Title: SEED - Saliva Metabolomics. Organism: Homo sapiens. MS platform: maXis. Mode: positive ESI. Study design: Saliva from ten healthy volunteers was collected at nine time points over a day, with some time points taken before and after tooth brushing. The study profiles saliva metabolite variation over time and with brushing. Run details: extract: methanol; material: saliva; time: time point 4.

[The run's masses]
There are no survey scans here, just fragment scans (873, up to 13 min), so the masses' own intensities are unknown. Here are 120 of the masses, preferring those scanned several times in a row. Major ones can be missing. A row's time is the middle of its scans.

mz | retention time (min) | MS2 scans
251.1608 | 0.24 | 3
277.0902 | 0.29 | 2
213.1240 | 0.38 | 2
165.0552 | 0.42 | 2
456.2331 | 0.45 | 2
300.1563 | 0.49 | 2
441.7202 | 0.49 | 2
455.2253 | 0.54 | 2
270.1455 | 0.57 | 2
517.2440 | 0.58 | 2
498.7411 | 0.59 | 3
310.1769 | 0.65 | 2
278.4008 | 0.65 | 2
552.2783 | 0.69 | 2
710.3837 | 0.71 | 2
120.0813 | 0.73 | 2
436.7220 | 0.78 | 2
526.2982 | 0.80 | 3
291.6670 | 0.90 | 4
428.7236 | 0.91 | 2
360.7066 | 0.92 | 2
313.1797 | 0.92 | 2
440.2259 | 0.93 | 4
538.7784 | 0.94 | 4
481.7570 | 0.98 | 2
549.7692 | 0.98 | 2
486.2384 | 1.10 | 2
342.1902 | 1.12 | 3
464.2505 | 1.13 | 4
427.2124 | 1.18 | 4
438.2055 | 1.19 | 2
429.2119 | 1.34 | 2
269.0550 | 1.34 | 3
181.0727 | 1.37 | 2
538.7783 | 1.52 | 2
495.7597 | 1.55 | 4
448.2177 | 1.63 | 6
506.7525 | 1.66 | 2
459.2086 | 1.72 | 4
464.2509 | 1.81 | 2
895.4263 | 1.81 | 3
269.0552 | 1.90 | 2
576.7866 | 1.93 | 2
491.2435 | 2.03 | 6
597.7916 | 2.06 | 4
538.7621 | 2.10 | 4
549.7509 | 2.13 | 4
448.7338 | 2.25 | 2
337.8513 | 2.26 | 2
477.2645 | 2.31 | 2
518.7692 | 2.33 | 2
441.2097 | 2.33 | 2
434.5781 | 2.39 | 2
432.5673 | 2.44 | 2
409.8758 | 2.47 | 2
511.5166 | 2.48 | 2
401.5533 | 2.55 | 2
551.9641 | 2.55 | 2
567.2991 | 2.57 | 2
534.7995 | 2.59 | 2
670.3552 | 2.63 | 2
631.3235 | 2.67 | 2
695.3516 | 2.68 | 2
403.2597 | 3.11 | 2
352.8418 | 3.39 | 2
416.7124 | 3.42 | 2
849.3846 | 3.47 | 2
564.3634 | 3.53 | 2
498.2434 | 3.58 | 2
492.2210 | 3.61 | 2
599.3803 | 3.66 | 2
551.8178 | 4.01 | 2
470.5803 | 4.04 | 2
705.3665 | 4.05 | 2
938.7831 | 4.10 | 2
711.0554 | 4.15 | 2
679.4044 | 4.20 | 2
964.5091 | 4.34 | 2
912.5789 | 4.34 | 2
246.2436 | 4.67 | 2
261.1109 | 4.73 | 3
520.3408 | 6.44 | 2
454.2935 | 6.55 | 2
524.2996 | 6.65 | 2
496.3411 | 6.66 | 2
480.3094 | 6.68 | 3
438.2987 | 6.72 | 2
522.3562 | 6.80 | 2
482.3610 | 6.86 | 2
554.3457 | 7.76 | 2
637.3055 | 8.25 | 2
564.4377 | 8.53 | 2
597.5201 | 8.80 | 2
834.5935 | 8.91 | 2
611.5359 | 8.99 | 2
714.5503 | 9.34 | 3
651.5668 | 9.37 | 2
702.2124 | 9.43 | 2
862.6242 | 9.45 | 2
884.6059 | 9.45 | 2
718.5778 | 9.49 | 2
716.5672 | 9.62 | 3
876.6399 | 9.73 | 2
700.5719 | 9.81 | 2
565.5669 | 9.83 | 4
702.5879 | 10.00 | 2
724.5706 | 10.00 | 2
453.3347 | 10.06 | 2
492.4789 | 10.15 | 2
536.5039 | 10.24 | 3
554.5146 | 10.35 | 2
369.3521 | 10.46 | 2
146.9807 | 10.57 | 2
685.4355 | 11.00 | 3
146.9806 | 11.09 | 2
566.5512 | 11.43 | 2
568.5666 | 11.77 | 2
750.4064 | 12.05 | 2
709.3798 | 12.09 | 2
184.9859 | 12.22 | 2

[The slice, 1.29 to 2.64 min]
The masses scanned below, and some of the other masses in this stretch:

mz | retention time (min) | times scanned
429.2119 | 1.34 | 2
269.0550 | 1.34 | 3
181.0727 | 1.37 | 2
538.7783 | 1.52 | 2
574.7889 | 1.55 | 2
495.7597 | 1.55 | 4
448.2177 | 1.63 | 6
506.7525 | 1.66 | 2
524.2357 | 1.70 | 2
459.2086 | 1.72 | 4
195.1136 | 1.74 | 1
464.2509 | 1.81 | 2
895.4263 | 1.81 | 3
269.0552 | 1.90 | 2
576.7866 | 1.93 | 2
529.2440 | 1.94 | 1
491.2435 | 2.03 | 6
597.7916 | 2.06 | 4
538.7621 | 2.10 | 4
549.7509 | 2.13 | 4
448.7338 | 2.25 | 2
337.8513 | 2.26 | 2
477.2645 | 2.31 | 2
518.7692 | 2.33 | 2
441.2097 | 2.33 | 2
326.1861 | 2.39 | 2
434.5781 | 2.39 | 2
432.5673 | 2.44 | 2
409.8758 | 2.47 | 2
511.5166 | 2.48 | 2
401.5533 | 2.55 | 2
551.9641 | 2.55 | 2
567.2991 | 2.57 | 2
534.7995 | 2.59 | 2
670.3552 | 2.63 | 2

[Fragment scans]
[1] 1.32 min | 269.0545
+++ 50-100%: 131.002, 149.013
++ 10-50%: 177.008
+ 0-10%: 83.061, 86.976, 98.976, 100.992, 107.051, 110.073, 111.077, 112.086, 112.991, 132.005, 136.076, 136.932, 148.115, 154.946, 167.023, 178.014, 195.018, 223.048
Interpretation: Likely metal adduct ion.

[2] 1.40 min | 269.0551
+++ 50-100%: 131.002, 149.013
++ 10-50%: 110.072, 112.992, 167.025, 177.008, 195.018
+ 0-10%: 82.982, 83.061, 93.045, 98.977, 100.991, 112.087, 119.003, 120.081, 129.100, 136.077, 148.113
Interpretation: Likely metal adduct ion.

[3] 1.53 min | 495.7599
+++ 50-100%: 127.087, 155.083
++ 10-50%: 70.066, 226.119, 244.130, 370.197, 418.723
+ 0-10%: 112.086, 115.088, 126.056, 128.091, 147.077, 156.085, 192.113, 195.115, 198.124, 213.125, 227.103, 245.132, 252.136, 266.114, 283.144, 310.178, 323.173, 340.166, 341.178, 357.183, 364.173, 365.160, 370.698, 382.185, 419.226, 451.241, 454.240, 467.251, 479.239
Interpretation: By mass alone: 147.077 C5H11N2O3+, 126.056 C6H8NO2+, 115.088 C5H11N2O+, 70.066 C4H8N+.

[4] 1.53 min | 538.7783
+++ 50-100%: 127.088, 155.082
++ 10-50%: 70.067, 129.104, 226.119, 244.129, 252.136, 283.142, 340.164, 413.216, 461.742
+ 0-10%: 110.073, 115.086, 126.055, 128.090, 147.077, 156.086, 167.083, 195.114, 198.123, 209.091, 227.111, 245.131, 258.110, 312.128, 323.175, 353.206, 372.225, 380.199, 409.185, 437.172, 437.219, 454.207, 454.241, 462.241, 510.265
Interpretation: By mass alone: 127.088 C6H11N2O+, 115.086 C5H11N2O+.

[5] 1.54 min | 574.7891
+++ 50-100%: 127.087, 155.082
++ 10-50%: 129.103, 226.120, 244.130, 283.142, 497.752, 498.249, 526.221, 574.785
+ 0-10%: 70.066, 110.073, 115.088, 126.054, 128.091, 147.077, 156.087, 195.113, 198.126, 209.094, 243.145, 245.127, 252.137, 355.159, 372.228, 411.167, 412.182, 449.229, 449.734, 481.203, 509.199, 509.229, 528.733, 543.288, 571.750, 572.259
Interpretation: By mass alone: 129.103 C6H13N2O+, 115.088 C5H11N2O+, 70.066 C4H8N+.

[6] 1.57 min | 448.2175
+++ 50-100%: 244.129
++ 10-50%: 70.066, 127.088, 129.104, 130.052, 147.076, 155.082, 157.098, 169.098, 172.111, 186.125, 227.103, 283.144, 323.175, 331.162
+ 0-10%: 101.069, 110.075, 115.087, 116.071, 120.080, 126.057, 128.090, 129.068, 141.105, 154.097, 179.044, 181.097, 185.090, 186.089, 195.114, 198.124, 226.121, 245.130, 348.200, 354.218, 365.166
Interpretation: By mass alone: 147.076 C5H11N2O3+, 129.104 C6H13N2O+, 116.071 C5H10NO2+, 115.087 C5H11N2O+, 70.066 C4H8N+.

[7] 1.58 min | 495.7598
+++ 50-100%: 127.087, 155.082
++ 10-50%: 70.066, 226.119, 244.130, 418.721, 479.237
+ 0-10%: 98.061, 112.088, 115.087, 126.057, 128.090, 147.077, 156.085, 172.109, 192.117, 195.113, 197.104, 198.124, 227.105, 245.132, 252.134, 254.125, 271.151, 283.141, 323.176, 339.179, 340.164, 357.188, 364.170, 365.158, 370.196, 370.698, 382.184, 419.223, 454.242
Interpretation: By mass alone: 147.077 C5H11N2O3+, 126.057 C6H8NO2+, 115.087 C5H11N2O+, 70.066 C4H8N+.

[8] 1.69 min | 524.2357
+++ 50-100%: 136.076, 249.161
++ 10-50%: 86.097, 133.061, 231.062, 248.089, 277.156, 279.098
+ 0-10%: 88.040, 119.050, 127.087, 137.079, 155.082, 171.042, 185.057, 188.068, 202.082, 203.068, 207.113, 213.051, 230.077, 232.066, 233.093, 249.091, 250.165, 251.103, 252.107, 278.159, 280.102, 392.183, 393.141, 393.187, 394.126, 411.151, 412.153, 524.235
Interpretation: Ion C23H34N5O9+, likely [M+H]+ of C23H33N5O9; structure open. Class: Polypeptides.
Annotated peaks:
  86.097 = C5H12N+
  133.061 = C4H9N2O3+
  136.076 = C8H10NO+
  185.057 = C7H9N2O4+
  213.051 = C8H9N2O5+
  230.077 = C8H12N3O5+
  231.062 = C8H11N2O6+
  248.089 = C8H14N3O6+
  249.161 = C14H21N2O2+
  251.103 = C12H15N2O4+
  277.156 = C15H21N2O3+
  279.098 = C13H15N2O5+
  392.183 = C19H26N3O6+
  411.151 = C17H23N4O8+
  524.235 = precursor

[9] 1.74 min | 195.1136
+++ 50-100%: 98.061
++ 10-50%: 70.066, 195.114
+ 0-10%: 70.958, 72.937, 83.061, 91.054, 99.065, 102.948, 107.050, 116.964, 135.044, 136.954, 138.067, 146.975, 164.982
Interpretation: The ion is C10H15N2O2+.
Annotated peaks:
  70.066 = C4H8N+
  98.061 = C5H8NO+ (C5H7NO lost)
  107.050 = C7H7O+ (C3H8N2O lost)
  135.044 = C8H7O2+ (C2H8N2 lost)
  195.114 = precursor

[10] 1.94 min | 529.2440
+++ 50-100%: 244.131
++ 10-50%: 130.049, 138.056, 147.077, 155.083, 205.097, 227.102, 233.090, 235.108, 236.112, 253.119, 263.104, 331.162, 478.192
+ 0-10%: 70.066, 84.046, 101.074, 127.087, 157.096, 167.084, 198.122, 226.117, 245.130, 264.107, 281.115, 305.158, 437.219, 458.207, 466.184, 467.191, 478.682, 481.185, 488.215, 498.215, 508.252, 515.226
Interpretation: By mass alone: 147.077 C5H11N2O3+, 138.056 C7H8NO2+, 70.066 C4H8N+.

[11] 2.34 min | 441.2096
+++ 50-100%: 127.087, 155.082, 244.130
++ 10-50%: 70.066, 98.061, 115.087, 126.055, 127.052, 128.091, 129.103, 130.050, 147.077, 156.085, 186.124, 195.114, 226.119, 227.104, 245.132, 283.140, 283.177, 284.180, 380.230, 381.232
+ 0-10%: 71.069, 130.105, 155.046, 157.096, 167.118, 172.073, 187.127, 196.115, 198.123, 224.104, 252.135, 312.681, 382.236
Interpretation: Ion C18H29N6O7+, likely [M+H]+ of C18H28N6O7; structure open.
Annotated peaks:
  70.066 = C4H8N+
  98.061 = C5H8NO+
  115.087 = C5H11N2O+
  126.055 = C6H8NO2+
  127.052 = C5H7N2O2+
  127.087 = C6H11N2O+
  129.103 = C6H13N2O+
  130.050 = C5H8NO3+
  147.077 = C5H11N2O3+
  155.046 = C6H7N2O3+
  155.082 = C7H11N2O2+
  167.118 = C9H15N2O+
  172.073 = C6H10N3O3+
  186.124 = C8H16N3O2+
  195.114 = C10H15N2O2+
  224.104 = C10H14N3O3+
  226.119 = C10H16N3O3+
  244.130 = C10H18N3O4+
  252.135 = C12H18N3O3+
  283.140 = C12H19N4O4+
Candidates for C18H28N6O7 [M+H]+, with the chance of each:
  NC(=O)CCC(NC(=O)C1CCCN1C(=O)C1CCCN1C(=O)CNC(N)=O)C(=O)O (in silico), p=0.17
  none of these, p=0.83

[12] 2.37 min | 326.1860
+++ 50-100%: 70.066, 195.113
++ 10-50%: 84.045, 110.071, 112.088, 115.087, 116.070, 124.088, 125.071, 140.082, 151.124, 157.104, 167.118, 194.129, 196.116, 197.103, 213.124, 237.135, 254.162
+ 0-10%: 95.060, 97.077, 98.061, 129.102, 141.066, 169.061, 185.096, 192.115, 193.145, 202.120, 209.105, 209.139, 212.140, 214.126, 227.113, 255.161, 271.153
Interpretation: By mass alone: 151.124 C9H15N2+, 141.066 C6H9N2O2+, 116.070 C5H10NO2+, 115.087 C5H11N2O+, 110.071 C5H8N3+, 98.061 C5H8NO+, 97.077 C5H9N2+, 95.060 C5H7N2+, 84.045 C4H6NO+, 70.066 C4H8N+. Candidate ion formulas, none certain: C19H24N3O2+, score 0.10.

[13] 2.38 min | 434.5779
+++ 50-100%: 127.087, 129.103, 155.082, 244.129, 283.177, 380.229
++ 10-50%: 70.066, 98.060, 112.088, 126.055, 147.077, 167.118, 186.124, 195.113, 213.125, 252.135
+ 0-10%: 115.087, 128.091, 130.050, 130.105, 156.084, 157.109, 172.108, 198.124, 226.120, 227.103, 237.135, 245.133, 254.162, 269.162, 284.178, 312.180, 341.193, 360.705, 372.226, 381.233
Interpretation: By mass alone: 157.109 C6H13N4O+, 130.050 C5H8NO3+, 115.087 C5H11N2O+, 70.066 C4H8N+.

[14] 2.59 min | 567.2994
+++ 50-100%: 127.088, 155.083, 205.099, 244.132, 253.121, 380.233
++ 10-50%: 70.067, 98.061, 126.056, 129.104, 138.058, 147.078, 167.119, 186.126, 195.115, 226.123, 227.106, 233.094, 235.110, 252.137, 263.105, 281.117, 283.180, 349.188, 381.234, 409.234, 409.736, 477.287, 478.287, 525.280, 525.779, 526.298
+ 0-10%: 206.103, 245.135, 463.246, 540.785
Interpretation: By mass alone: 167.119 C9H15N2O+, 129.104 C6H13N2O+, 127.088 C6H11N2O+, 126.056 C6H8NO2+, 98.061 C5H8NO+, 70.067 C4H8N+.

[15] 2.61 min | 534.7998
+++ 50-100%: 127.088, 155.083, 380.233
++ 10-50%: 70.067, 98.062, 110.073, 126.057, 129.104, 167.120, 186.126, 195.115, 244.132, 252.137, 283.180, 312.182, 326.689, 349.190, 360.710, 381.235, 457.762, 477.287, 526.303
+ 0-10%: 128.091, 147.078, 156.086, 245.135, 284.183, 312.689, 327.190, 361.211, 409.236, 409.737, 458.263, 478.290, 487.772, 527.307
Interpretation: By mass alone: 167.120 C9H15N2O+, 129.104 C6H13N2O+, 127.088 C6H11N2O+, 98.062 C5H8NO+.

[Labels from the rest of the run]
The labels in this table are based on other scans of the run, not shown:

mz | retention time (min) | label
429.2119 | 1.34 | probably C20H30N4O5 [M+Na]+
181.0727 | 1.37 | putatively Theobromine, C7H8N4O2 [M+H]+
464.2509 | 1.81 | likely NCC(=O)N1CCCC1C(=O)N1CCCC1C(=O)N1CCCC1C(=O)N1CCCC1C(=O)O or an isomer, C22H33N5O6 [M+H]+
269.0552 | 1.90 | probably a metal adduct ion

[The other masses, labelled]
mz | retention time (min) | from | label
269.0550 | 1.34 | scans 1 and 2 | probably a metal adduct ion
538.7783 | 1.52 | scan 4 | unknown
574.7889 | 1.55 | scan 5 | unknown
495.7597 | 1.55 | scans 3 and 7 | unknown
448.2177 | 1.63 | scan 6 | unknown
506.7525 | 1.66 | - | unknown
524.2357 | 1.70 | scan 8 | probably C23H33N5O9 [M+H]+
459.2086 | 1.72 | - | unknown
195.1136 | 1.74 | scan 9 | C10H15N2O2+
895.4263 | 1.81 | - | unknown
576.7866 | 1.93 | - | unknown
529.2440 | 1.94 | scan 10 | unknown
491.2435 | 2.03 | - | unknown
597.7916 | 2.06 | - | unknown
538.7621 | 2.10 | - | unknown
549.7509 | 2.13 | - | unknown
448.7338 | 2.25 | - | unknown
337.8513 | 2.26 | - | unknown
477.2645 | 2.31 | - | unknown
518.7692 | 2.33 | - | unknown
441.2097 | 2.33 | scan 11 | probably C18H28N6O7 [M+H]+
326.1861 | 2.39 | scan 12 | unknown
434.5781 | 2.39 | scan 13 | unknown
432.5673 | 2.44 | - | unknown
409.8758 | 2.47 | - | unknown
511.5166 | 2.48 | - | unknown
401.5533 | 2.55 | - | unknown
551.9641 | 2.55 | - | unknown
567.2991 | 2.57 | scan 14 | unknown
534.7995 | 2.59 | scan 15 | unknown
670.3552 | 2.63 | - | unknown